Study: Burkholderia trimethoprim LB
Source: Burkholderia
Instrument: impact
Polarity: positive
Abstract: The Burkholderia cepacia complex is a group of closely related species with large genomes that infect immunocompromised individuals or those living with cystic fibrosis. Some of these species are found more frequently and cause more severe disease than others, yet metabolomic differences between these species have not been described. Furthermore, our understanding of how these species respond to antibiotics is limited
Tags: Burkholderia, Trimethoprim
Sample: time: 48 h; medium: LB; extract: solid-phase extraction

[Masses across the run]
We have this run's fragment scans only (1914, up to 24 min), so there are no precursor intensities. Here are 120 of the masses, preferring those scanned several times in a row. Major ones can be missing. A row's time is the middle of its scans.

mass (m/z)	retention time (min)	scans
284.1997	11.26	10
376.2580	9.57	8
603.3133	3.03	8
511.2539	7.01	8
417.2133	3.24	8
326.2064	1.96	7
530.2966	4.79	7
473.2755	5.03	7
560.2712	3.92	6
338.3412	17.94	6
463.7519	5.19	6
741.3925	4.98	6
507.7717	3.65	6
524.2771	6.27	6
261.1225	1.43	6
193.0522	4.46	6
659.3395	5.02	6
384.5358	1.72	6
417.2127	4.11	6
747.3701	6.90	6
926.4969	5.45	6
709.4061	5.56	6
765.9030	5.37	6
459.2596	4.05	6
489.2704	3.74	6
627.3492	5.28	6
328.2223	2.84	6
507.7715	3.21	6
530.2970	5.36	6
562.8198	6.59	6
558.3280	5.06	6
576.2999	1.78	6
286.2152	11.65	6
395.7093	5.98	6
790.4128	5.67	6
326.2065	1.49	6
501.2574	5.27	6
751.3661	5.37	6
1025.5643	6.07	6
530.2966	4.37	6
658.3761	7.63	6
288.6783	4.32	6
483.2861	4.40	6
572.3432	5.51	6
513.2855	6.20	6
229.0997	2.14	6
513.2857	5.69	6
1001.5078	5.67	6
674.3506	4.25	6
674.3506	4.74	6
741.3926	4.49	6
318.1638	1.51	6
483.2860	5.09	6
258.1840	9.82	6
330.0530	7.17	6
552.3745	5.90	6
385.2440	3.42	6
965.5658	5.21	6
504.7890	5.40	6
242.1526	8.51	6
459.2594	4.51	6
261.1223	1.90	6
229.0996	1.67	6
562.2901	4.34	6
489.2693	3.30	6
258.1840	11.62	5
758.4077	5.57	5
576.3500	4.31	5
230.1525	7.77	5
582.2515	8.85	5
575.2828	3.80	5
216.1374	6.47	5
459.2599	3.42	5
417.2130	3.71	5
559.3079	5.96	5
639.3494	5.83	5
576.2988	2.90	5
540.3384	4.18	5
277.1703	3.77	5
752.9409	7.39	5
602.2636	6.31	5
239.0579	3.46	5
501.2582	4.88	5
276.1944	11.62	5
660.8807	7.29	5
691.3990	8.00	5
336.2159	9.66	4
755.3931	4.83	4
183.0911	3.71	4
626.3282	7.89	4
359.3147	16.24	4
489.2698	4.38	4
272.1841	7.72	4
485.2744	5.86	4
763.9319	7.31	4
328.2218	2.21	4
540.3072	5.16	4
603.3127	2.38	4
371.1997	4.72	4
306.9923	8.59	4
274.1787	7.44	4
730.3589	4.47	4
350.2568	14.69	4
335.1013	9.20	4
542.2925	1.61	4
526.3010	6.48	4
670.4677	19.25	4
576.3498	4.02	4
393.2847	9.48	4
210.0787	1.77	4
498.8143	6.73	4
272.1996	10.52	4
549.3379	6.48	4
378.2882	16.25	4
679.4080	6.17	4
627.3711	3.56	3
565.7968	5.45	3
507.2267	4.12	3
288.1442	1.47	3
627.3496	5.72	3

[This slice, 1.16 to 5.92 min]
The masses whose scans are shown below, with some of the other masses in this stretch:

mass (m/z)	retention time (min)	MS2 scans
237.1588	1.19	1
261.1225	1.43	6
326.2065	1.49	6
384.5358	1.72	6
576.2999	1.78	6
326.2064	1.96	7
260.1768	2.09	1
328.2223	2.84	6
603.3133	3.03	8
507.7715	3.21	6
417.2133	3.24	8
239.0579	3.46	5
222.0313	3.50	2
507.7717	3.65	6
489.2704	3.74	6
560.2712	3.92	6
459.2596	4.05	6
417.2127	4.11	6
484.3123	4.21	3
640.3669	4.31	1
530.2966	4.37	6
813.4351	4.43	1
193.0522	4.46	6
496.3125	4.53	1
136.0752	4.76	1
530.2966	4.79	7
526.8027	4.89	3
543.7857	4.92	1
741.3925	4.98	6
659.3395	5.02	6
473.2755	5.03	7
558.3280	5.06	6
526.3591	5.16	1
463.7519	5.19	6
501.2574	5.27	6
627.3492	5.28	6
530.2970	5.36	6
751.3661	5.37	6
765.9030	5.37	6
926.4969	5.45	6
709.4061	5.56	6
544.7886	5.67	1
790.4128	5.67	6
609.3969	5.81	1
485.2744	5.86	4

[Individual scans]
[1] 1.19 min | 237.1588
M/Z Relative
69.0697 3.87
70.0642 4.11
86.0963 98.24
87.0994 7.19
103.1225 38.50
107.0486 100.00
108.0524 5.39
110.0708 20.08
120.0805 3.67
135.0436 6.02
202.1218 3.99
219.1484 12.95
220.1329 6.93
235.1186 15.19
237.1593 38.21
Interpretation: Losses from the precursor: H2O to 219.1484. Tentatively N-(5-aminopentyl)-2-(2-hydroxyphenyl)acetamide, NCCCCCNC(=O)Cc1ccccc1O (C13H20N2O2, [M+H]+). Estimated probability 0.66. Likely class: Benzene and substituted derivatives.
Chance of each structure for C13H20N2O2 [M+H]+: N-(5-aminopentyl)-2-(2-hydroxyphenyl)acetamide, NCCCCCNC(=O)Cc1ccccc1O 66%; none of these 34%

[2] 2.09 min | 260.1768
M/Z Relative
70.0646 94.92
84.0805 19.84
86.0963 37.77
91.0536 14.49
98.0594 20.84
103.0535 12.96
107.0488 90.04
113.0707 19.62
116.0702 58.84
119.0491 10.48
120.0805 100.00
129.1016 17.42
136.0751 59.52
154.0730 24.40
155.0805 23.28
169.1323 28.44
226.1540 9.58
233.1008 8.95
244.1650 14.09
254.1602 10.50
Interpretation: By mass alone: 120.0805 C8H10N+, 113.0707 C5H9N2O+, 86.0963 C5H12N+, 84.0805 C5H10N+, 70.0646 C4H8N+. Commonly read as 120.0805 (phenylalanine immonium), 86.0963 (leucine or isoleucine immonium), 84.0805 (lysine or pipecolate immonium), though other structures fit. Formula: undetermined. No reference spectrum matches.

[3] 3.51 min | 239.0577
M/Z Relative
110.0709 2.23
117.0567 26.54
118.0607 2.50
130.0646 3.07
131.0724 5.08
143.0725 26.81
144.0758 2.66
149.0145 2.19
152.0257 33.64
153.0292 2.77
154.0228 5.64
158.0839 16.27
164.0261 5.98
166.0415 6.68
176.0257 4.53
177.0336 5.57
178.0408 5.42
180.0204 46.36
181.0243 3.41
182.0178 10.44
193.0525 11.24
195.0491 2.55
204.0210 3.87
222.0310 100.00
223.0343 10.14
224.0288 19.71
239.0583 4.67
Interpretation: C11H12ClN2O2+; most likely C11H11ClN2O2 as [M+H]+. No structure assigned. Estimated probability 1.00.
Chance of each structure for C11H11ClN2O2 [M+H]+: NC(Cc1c[nH]c2c(Cl)cccc12)C(=O)O 15%; NC(Cc1c[nH]c2cc(Cl)ccc12)C(=O)O 10%; 5-chloro-dl-tryptophan, NC(Cc1c[nH]c2ccc(Cl)cc12)C(=O)O 4%; 2-amino-3-(4-chloro-1H-indol-3-yl)propanoic acid, NC(Cc1c[nH]c2cccc(Cl)c12)C(=O)O 3%; none of these 68%

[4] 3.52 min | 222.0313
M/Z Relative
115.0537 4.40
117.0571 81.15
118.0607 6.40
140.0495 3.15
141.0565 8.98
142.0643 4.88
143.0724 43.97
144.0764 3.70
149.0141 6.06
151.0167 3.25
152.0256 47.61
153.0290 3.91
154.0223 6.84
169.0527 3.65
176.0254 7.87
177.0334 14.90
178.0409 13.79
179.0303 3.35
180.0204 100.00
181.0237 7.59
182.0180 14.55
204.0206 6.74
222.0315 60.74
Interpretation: Appears at about the same time as scan 3, and the two masses fit one molecule, C11H11ClN2O2, as [M+H]+ there and [M+H-NH3]+ here. The ion is then C11H9ClNO2+.

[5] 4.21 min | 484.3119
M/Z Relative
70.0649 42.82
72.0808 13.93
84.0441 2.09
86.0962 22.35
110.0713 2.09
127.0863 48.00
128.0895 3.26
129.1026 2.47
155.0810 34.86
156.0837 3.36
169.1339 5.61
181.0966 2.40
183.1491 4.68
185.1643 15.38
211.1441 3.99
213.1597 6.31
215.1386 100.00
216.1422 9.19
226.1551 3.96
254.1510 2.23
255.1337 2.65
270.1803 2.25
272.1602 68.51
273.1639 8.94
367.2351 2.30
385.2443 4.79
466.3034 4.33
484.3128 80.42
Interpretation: C23H42N5O6+; most likely C23H41N5O6 as [M+H]+. No structure assigned. Estimated probability 1.00. Likely class: Polypeptides.
Chance of each structure for C23H41N5O6 [M+H]+: CC(C)CC(NC(=O)C(N)C(C)C)C(=O)NCC(=O)N1CCCC1C(=O)NC(C(=O)O)C(C)C 47%; CCC(C)C(NC(=O)C(N)C(C)C)C(=O)NCC(=O)N1CCCC1C(=O)NC(C(=O)O)C(C)C (in silico) 4%; CCC(C)C(N)C(=O)NC(C(=O)NCC(=O)N1CCCC1C(=O)NC(C(=O)O)C(C)C)C(C)C (in silico) 4%; none of these 45%

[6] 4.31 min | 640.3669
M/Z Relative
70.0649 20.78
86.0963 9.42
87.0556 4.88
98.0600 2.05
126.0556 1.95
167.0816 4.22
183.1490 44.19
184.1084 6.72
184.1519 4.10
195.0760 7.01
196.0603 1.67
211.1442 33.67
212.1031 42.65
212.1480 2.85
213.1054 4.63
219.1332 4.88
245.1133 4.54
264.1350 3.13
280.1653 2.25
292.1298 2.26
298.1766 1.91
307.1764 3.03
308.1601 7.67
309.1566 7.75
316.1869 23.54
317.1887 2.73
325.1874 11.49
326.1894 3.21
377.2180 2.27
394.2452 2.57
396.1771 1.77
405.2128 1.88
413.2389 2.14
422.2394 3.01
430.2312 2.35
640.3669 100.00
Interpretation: C29H50N7O9+; most likely C29H49N7O9 as [M+H]+. No structure assigned. Estimated probability 1.00. Likely class: Polypeptides.

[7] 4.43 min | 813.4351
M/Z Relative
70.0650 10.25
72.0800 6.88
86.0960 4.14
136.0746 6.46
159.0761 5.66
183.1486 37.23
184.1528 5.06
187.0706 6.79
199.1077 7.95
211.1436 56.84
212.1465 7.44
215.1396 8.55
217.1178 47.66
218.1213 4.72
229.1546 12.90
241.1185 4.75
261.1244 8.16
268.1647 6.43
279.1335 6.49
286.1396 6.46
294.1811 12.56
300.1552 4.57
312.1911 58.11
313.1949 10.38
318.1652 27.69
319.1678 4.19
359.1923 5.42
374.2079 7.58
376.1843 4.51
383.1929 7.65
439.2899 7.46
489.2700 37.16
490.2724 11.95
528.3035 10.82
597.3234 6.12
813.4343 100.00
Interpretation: Ion formula probably C36H61N8O13+. Estimated probability 0.69.

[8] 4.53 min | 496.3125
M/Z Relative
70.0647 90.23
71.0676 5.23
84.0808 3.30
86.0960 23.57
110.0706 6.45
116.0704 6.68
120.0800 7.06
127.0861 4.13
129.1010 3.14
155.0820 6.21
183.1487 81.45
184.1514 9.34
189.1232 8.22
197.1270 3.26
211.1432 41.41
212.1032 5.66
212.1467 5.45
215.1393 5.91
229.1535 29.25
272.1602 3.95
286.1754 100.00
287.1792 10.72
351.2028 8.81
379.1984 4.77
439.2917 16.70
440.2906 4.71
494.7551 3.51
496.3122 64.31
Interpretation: C24H42N5O6+; most likely C24H41N5O6 as [M+H]+. No structure assigned. Estimated probability 0.98. Likely class: Polypeptides.

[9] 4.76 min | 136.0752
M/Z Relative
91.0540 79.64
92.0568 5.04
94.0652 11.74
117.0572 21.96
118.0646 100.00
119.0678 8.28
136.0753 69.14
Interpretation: Ion formula C8H10NO+; adduct and structure open. Estimated probability 1.00. Likely class: Organooxygen compounds.

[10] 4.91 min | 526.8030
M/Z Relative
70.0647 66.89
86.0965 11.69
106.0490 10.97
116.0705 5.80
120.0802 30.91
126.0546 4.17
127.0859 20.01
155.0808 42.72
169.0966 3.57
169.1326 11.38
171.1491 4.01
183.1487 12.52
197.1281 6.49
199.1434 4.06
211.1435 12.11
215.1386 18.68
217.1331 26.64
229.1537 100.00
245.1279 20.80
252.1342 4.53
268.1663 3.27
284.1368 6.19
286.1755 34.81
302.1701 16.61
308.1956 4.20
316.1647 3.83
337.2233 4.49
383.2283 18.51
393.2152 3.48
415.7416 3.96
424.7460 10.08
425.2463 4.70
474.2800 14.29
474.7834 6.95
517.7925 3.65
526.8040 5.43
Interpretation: By mass alone: 120.0802 C8H10N+, 116.0705 C5H10NO2+, 106.0490 C3H8NO3+, 86.0965 C5H12N+, 70.0647 C4H8N+. Commonly read as 120.0802 (phenylalanine immonium), 70.0647 (proline immonium), though other structures fit. Formula: undetermined. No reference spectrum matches.

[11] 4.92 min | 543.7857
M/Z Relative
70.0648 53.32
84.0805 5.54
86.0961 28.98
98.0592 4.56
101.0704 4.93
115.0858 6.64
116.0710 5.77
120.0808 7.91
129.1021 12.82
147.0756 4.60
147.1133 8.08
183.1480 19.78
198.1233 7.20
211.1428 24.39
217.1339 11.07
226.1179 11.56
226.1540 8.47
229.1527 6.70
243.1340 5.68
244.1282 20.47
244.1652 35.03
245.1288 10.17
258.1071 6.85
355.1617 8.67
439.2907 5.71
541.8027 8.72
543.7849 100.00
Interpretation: By mass alone: 129.1021 C6H13N2O+, 120.0808 C8H10N+, 115.0858 C5H11N2O+, 86.0961 C5H12N+, 70.0648 C4H8N+. Commonly read as 86.0961 (leucine or isoleucine immonium), 70.0648 (proline immonium), though other structures fit. Formula: undetermined. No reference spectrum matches.

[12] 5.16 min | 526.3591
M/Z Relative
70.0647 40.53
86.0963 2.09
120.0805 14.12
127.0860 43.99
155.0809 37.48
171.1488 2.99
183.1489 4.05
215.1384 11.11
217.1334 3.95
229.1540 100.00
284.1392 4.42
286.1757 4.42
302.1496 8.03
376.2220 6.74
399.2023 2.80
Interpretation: By mass alone: 120.0805 C8H10N+, 70.0647 C4H8N+. Commonly read as 70.0647 (proline immonium), though other structures fit. Formula: undetermined. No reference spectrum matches.

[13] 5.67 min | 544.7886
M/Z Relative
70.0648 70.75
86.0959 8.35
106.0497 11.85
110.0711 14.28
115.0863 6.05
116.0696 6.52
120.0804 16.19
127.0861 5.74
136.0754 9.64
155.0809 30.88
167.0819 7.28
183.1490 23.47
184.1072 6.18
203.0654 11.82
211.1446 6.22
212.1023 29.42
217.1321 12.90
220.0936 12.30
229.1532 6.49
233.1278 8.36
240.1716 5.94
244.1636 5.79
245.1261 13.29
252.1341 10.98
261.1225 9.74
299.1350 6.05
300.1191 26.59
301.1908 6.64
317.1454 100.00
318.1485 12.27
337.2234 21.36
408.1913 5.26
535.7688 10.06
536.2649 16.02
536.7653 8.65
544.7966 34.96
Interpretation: By mass alone: 136.0754 C8H10NO+, 120.0804 C8H10N+, 106.0497 C3H8NO3+, 86.0959 C5H12N+, 70.0648 C4H8N+. Commonly read as 120.0804 (phenylalanine immonium), 70.0648 (proline immonium), though other structures fit. Formula: undetermined. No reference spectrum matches.

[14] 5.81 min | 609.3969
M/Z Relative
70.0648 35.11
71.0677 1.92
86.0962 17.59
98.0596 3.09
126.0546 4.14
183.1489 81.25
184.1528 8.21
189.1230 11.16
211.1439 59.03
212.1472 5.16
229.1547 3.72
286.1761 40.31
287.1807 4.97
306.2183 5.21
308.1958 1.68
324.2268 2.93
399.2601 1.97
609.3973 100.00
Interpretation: Tentatively CCC(C)C(N)C(=O)NC(CC(C)C)C(=O)N1CCCC1C(=O)NC(C(=O)N1CCCC1C(=O)NC(C)C(=O)O)C(C)C or a related isomer (C30H52N6O7, [M+H]+). Estimated probability 0.50. Likely class: Polypeptides.

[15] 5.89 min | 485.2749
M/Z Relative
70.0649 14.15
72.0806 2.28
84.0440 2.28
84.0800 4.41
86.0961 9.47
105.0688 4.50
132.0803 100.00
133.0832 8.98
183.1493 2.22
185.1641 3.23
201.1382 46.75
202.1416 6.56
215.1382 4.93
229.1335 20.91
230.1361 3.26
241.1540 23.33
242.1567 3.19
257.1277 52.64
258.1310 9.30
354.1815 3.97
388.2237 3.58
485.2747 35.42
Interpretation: C26H37N4O5+; most likely C26H36N4O5 as [M+H]+. No structure assigned. Estimated probability 0.86. Likely class: Carboxylic acids and derivatives.

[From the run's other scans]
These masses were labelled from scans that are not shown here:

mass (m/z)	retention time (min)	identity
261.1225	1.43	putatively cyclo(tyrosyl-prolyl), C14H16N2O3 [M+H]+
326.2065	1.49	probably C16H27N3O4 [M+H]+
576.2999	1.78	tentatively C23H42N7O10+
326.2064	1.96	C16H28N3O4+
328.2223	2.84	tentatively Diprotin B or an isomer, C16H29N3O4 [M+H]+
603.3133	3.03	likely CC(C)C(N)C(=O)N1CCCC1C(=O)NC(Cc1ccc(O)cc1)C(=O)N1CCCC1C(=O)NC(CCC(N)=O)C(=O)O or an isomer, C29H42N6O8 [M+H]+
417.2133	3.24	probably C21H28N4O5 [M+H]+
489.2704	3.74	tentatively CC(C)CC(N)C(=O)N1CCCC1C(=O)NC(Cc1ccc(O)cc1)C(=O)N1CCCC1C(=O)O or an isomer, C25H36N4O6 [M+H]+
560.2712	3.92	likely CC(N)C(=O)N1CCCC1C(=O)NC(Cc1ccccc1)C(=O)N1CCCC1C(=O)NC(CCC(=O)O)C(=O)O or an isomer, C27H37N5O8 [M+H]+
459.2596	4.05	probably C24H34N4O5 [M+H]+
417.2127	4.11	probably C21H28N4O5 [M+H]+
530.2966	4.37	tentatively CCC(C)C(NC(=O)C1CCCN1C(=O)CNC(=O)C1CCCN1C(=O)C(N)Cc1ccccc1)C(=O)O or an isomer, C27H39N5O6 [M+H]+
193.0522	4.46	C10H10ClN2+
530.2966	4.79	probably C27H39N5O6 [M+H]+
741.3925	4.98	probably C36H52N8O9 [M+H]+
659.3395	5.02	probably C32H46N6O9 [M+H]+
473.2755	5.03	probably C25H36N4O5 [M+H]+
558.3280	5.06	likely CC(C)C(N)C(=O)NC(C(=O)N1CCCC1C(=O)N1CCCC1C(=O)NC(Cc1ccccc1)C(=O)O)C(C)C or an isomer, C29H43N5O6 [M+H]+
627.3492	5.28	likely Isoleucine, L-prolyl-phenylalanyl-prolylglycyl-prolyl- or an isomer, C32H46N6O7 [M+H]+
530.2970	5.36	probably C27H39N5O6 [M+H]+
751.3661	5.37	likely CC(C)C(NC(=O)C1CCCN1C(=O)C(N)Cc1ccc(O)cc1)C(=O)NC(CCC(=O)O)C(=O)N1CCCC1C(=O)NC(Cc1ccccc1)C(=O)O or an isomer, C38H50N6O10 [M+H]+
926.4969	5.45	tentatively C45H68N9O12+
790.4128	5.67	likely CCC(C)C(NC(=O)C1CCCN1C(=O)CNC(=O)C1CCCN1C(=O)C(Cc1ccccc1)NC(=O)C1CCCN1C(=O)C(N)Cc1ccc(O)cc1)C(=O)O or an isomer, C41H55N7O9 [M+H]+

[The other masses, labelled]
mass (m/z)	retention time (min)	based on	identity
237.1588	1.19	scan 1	tentatively N-(5-aminopentyl)-2-(2-hydroxyphenyl)acetamide, C13H20N2O2 [M+H]+
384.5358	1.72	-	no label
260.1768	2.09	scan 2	no label
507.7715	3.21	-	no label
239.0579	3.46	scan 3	probably C11H11ClN2O2 [M+H]+
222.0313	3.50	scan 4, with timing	probably [M+H-NH3]+ of the molecule that gives 239.0579 (C11H11ClN2O2)
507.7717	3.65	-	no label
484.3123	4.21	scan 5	probably C23H41N5O6 [M+H]+
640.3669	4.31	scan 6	probably C29H49N7O9 [M+H]+
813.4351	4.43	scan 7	tentatively C36H61N8O13+
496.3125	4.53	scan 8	probably C24H41N5O6 [M+H]+
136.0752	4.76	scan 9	C8H10NO+
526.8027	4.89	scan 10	no label
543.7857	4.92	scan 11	no label
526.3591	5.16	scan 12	no label
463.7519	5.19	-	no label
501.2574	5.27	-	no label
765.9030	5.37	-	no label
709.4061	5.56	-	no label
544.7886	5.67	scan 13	no label
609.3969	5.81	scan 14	tentatively CCC(C)C(N)C(=O)NC(CC(C)C)C(=O)N1CCCC1C(=O)NC(C(=O)N1CCCC1C(=O)NC(C)C(=O)O)C(C)C or an isomer, C30H52N6O7 [M+H]+
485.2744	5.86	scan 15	probably C26H36N4O5 [M+H]+

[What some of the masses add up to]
- At 3.46 min, 2 masses probably come from one molecule, C11H11ClN2O2: 239.0579 [M+H]+ and 222.0313 [M+H-NH3]+.